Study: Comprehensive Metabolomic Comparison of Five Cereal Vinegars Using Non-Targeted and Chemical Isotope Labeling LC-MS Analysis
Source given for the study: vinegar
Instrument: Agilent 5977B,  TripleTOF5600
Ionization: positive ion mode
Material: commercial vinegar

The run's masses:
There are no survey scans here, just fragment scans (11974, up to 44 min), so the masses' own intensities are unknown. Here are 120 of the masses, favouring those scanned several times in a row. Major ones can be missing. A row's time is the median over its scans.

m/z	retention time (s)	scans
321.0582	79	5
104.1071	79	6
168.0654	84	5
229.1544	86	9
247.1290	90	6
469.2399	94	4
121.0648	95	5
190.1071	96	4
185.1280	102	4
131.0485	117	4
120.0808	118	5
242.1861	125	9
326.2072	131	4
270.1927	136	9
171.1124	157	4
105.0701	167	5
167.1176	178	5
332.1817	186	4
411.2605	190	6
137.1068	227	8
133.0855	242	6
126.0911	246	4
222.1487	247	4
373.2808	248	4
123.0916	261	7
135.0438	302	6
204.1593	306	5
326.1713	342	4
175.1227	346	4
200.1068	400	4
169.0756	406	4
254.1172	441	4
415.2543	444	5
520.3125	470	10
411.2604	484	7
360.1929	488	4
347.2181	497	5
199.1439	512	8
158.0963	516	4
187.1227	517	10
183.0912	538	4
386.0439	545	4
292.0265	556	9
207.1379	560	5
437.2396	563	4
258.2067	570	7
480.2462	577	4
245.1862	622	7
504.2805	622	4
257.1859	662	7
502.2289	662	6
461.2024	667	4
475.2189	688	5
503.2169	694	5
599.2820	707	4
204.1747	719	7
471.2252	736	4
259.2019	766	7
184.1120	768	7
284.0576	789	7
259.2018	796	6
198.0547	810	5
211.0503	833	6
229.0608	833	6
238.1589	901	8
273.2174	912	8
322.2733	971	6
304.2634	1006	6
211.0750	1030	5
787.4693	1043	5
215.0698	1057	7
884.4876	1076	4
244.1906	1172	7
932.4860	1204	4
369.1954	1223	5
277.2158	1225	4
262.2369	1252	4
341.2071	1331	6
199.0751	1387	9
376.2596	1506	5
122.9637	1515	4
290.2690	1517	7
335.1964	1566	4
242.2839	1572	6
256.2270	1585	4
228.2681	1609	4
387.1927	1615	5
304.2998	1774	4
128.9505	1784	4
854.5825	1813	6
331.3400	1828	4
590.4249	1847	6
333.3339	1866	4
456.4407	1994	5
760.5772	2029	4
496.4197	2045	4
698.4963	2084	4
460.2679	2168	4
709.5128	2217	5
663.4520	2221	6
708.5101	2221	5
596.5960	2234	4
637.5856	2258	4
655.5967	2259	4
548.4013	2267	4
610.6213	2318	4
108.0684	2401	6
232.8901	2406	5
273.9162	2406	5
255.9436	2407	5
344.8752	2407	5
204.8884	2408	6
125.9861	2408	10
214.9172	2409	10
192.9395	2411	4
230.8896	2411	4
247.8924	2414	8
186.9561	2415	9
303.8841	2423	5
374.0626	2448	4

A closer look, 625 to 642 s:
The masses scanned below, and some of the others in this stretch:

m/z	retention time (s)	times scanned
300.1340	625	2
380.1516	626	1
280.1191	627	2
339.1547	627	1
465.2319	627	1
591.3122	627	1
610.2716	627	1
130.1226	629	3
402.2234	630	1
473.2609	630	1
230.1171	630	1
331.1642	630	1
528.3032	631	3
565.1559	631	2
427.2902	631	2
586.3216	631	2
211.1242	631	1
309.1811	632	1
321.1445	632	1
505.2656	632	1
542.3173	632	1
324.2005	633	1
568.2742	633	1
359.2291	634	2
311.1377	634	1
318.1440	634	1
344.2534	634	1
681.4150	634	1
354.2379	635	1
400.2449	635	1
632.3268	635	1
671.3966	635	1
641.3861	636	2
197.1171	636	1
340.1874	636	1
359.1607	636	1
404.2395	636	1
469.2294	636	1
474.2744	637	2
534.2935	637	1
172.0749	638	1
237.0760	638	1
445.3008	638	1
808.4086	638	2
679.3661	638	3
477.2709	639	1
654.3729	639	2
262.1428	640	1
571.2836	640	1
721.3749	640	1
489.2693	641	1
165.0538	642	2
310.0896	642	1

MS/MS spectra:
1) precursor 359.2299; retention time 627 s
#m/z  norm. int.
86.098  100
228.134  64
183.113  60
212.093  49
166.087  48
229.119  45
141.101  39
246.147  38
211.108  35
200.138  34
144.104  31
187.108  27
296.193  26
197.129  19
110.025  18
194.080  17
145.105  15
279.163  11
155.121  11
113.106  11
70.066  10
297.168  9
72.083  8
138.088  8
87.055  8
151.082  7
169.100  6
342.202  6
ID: Composition C16H31N4O5+; not identified further.
Peak assignments:
87.055 C3H7N2O+
110.025 C5H4NO2+
138.088 C3H12N3O3+
166.087 C9H12NO2+ loss of C7H19N3O3
183.113 C9H15N2O2+ loss of C7H16N2O3
187.108 C8H15N2O3+ loss of C8H16N2O2
194.080 C8H10N4O2+•
197.129 C10H17N2O2+ loss of C6H14N2O3
200.138 C9H18N3O2+ loss of C7H13NO3
211.108 C10H15N2O3+ loss of C6H16N2O2
212.093 C10H14NO4+ loss of C6H17N3O
228.134 C10H18N3O3+ loss of C6H13NO2
229.119 C10H17N2O4+ loss of C6H14N2O
342.202 C16H28N3O5+ loss of NH3

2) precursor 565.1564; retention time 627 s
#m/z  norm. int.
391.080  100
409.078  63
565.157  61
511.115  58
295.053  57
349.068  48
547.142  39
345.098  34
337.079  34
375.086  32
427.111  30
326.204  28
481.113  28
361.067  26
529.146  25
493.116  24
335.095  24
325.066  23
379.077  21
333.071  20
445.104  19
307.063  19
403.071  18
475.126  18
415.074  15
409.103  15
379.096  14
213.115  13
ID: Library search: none. Tentative formulas, best first: C30H26N2NaO8+ 0.69. Top candidate: [M+Na]+ of C30H26N2O8. Assuming C30H26N2NaO8+: peaks explained: 475.126 C27H20N2NaO5+, 337.079 C16H14N2NaO5+.

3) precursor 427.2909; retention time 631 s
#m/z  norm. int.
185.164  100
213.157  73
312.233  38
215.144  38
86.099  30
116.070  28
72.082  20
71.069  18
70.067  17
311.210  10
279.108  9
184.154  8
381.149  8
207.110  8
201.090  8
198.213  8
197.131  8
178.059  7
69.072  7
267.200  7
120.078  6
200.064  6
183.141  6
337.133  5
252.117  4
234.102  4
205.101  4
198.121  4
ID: C21H39N4O5+; most likely C21H38N4O5 as [M+H]+. No structure assigned.
Chance of each structure for C21H38N4O5 [M+H]+:
CC(C)CC(NC(=O)C(N)C(C)C)C(=O)N1CCCC1C(=O)NC(C(=O)O)C(C)C 5%
CCC(C)C(NC(=O)C(N)C(C)C)C(=O)NC(C(=O)N1CCCC1C(=O)O)C(C)C (in silico) 3%
CC(C)CC(NC(=O)C(N)C(C)C)C(=O)NC(C(=O)N1CCCC1C(=O)O)C(C)C (in silico) 3%
CCC(C)C(N)C(=O)NC(C(=O)NC(C(=O)N1CCCC1C(=O)O)C(C)C)C(C)C (in silico) 3%
CC(C)CC(N)C(=O)NC(C(=O)NC(C(=O)N1CCCC1C(=O)O)C(C)C)C(C)C (in silico) 3%
none of these 83%
Peak assignments:
72.082 C4H10N+
116.070 C5H10NO2+
120.078 C3H10N3O2+
185.164 C10H21N2O+
201.090 C13H13O2+
215.144 C15H19O+
234.102 C15H12N3+
312.233 C19H28N4+•

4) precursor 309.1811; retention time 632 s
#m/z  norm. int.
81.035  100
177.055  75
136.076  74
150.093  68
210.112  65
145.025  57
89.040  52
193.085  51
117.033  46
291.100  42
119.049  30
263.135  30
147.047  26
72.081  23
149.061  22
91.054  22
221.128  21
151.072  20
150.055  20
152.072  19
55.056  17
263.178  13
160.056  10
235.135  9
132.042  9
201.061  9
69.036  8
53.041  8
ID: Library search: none. Tentative formulas, best first: C16H25N2O4+ 0.88. Top candidate: [M+H]+ of C16H24N2O4. Assuming C16H25N2O4+: fragments: 263.178 C15H23N2O2+, 235.135 C14H19O3+, 221.128 C12H17N2O2+, 210.112 C11H16NO3+, 193.085 C11H13O3+, 177.055 C10H9O3+, 152.072 C8H10NO2+, 151.072 C4H11N2O4+, 150.055 C8H8NO2+, 149.061 C9H9O2+, 145.025 C4H5N2O4+, 136.076 C8H10NO+, 119.049 C8H7O+, 117.033 C8H5O+, 91.054 C7H7+, 81.035 C5H5O+, 72.081 C4H10N+. Precursor loses CH2O2 to 263.178.

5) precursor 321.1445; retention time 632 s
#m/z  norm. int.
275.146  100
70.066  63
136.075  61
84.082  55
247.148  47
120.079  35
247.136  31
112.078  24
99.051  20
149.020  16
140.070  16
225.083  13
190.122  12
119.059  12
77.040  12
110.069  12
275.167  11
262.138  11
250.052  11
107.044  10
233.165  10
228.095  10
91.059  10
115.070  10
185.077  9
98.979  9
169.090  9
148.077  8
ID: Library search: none. No formula scored well. Small ions: 84.082 C5H10N+, 70.066 C4H8N+. Possible markers: 84.082 (lysine or pipecolate immonium), 70.066 (proline immonium).

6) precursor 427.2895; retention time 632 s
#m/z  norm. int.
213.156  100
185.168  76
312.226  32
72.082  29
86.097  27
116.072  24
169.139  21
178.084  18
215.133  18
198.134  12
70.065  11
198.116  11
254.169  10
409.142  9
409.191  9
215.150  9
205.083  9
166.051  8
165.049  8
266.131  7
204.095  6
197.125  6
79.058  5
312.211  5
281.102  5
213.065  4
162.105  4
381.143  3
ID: Tentative composition C21H39N4O5+. A better scan would help confirm this.

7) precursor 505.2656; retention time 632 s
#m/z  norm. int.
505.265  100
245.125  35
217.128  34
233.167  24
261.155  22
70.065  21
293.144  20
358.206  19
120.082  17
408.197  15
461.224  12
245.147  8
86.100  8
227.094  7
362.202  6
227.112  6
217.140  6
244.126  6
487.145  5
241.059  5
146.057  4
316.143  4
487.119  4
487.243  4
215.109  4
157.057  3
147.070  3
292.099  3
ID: Tentative composition C25H37N4O7+.
Peak assignments:
70.065 C4H8N+
120.082 C8H10N+
146.057 C4H8N3O3+
227.112 C8H19O7+
233.167 C14H21N2O+
241.059 C10H11NO6+•
244.126 C19H16+•
245.125 C9H17N4O4+
261.155 C10H21N4O4+
316.143 C17H20N2O4+•
358.206 C24H26N2O+•
505.265 precursor

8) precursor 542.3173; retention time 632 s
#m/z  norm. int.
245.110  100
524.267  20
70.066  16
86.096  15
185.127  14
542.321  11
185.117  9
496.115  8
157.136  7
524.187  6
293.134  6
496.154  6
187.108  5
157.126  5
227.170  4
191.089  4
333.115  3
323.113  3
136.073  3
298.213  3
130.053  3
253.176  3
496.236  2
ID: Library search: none. No formula scored well. Small ions: 86.096 C5H12N+, 70.066 C4H8N+. Possible markers: 86.096 (leucine or isoleucine immonium), 70.066 (proline immonium).

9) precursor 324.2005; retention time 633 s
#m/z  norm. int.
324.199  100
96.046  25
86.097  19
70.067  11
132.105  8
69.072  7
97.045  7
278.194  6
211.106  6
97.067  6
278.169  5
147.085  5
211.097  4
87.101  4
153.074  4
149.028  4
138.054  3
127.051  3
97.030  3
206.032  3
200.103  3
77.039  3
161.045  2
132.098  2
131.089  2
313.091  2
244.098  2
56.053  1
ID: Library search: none. No formula scored well. Small ions: 86.097 C5H12N+, 77.039 C6H5+. Possible markers: 86.097 (leucine or isoleucine immonium).

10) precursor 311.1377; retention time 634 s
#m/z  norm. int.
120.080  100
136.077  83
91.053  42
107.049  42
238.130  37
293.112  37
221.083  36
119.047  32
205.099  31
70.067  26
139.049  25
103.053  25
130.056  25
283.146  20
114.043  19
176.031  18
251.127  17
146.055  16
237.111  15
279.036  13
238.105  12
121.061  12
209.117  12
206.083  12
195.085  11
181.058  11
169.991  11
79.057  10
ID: C18H19N2O3+; most likely C18H18N2O3 as [M+H]+. No structure assigned.
Chance of each structure for C18H18N2O3 [M+H]+:
cyclo(L-Tyr-Phe), O=C1NC(Cc2ccc(O)cc2)C(=O)NC1Cc1ccccc1 29%
none of these 71%
Peak assignments:
91.053 C7H7+
103.053 C8H7+
107.049 C7H7O+
120.080 C8H10N+ loss of C10H9NO3
121.061 C3H9N2O3+ loss of C15H10
136.077 C8H10NO+ loss of C10H9NO2
139.049 C6H7N2O2+ loss of C12H12O
205.099 C11H13N2O2+ loss of C7H6O
206.083 C14H10N2+•
221.083 C15H11NO+•
283.146 C17H19N2O2+ loss of CO

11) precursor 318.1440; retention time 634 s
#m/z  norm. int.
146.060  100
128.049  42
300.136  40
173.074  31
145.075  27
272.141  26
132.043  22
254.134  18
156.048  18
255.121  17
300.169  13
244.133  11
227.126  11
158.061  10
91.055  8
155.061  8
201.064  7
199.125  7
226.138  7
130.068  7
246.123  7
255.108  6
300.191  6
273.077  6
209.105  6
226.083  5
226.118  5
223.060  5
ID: C16H20N3O4+; most likely C16H19N3O4 as [M+H]+. No structure assigned.
Peak assignments:
91.055 C7H7+
128.049 C9H6N+ loss of C7H14N2O4
146.060 C9H8NO+ loss of C7H12N2O3
155.061 C10H7N2+ loss of C6H13NO4
158.061 C10H8NO+ loss of C6H12N2O3
226.083 C9H12N3O4+ loss of C7H8
226.118 C10H16N3O3+ loss of C6H4O
227.126 C10H17N3O3+•
244.133 C15H18NO2+ loss of CH2N2O2
246.123 C13H16N3O2+ loss of C3H4O2
255.121 C11H17N3O4+•
272.141 C15H18N3O2+ loss of CH2O2
300.136 C16H18N3O3+ loss of H2O

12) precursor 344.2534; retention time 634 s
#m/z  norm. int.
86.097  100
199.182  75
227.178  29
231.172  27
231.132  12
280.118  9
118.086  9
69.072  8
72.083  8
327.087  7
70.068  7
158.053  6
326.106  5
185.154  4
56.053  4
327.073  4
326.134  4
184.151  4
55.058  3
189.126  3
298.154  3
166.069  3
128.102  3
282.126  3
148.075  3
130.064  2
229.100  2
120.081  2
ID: Tentative composition C17H34N3O4+. The call may need more than this one scan.
Chance of each structure for C17H33N3O4 [M+H]+:
Ile-Ile-Val, CCC(C)C(N)C(=O)NC(C(=O)NC(C(=O)O)C(C)C)C(C)CC 5%
Leu-Ile-Val, CCC(C)C(NC(=O)C(N)CC(C)C)C(=O)NC(C(=O)O)C(C)C 4%
Ile-Leu-Val, CCC(C)C(N)C(=O)NC(CC(C)C)C(=O)NC(C(=O)O)C(C)C 4%
Leu-Leu-Val, CC(C)CC(N)C(=O)NC(CC(C)C)C(=O)NC(C(=O)O)C(C)C 3%
none of these 84%
Peak assignments:
86.097 C5H12N+
118.086 C5H12NO2+
185.154 C11H21O2+ loss of C6H13N3O2
199.182 C11H23N2O+ loss of C6H11NO3
231.172 C11H23N2O3+ loss of C6H11NO

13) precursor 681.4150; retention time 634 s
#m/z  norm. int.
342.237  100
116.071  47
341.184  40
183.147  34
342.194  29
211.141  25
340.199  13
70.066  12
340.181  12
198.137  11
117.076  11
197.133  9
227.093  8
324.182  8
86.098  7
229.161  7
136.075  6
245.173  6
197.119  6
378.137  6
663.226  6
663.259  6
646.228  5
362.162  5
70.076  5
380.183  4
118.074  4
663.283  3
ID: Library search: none. No formula scored well. Small ions: 116.071 C5H10NO2+, 86.098 C5H12N+, 70.066 C4H8N+.

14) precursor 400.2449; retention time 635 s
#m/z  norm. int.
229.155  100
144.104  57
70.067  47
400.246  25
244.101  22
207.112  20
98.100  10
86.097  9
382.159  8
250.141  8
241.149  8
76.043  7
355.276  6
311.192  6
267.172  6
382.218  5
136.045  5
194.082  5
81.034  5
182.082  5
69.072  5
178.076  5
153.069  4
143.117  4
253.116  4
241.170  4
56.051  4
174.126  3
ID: C19H34N3O6+; most likely C19H33N3O6 as [M+H]+. No structure assigned.

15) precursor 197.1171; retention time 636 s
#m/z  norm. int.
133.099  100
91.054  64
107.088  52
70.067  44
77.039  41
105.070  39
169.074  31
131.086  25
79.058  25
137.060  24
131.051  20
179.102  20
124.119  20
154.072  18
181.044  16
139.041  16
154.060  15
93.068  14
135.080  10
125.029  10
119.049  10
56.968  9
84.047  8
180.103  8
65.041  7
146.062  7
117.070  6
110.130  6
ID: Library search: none. No formula scored well. Small ions: 131.086 C10H11+, 105.070 C8H9+, 91.054 C7H7+, 77.039 C6H5+. Possible markers: 91.054 (benzyl or tropylium).

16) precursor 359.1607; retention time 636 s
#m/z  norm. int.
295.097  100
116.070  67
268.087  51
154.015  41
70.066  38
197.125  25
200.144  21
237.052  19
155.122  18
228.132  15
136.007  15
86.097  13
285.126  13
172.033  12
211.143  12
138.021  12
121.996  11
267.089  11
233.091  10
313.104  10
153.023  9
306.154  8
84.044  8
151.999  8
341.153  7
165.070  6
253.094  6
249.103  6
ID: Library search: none. No formula scored well. Small ions: 116.070 C5H10NO2+, 86.097 C5H12N+, 84.044 C4H6NO+, 70.066 C4H8N+. Possible markers: 70.066 (proline immonium).

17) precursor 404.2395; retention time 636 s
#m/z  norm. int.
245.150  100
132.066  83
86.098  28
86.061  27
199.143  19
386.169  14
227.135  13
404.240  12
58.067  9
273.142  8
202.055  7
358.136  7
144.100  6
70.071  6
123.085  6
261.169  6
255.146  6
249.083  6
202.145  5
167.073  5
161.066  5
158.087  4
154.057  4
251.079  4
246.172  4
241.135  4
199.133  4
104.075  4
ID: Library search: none. No formula scored well. Small ions: 132.066 C5H10NO3+, 86.061 C4H8NO+.

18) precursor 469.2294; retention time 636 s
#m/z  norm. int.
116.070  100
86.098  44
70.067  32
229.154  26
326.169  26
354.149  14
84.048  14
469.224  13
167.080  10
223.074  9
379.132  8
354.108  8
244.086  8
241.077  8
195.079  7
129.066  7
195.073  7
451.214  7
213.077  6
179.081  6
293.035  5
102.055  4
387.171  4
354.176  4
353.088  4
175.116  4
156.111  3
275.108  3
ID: C21H33N4O8+; most likely C21H32N4O8 as [M+H]+. No structure assigned.
Chance of each structure for C21H34N4O9 [M+H-H2O]+:
CCC(C)C(NC(=O)C(CCC(=O)O)NC(=O)C(N)CCC(=O)O)C(=O)N1CCCC1C(=O)O (in silico) 14%
none of these 86%
Peak assignments:
102.055 C4H8NO2+
116.070 C5H10NO2+
129.066 C5H9N2O2+
179.081 C9H11N2O2+
195.073 C4H11N4O5+
229.154 C11H21N2O3+
244.086 C16H10N3+

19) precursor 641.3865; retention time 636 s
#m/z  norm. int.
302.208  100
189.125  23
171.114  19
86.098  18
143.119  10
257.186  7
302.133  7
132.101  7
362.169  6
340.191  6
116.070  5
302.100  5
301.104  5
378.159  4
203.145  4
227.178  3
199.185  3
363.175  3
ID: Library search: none. No formula scored well. Small ions: 143.119 C7H15N2O+, 116.070 C5H10NO2+.

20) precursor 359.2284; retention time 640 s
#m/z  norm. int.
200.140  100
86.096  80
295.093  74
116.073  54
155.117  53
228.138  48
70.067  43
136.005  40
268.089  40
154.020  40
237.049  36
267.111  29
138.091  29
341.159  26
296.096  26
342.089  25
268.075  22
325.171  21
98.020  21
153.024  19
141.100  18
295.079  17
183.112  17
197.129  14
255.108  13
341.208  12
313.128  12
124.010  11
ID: Tentative composition C16H31N4O5+.

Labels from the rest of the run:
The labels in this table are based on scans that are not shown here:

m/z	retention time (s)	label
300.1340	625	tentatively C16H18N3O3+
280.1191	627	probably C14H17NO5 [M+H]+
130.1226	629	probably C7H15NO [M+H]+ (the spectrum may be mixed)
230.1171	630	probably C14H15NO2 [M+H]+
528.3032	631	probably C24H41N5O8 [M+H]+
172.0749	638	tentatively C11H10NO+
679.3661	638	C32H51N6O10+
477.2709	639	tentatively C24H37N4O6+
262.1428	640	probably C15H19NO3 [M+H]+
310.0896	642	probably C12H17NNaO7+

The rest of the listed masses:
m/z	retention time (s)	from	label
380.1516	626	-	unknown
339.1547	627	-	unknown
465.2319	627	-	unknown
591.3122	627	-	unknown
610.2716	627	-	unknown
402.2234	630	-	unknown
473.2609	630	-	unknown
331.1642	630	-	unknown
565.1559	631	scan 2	unknown
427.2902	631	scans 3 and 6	probably C21H38N4O5 [M+H]+
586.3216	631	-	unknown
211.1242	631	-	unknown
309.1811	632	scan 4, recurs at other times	unknown (perhaps background, or a peak's tail)
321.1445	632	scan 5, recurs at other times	unknown (perhaps background, or a peak's tail)
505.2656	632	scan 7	tentatively C25H37N4O7+
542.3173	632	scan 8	unknown
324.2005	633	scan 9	unknown
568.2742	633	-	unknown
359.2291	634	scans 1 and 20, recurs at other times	C16H31N4O5+ (perhaps background, or a peak's tail)
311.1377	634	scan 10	probably C18H18N2O3 [M+H]+
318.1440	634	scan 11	probably C16H19N3O4 [M+H]+
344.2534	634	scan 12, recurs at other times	tentatively C17H34N3O4+ (perhaps background, or a peak's tail)
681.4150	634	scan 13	unknown
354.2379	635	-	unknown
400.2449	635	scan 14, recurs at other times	probably C19H33N3O6 [M+H]+ (perhaps background, or a peak's tail)
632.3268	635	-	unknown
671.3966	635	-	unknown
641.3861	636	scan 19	unknown
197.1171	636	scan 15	unknown
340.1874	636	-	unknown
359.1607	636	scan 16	unknown
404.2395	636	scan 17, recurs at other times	unknown (perhaps background, or a peak's tail)
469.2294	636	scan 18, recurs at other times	probably C21H32N4O8 [M+H]+ (perhaps background, or a peak's tail)
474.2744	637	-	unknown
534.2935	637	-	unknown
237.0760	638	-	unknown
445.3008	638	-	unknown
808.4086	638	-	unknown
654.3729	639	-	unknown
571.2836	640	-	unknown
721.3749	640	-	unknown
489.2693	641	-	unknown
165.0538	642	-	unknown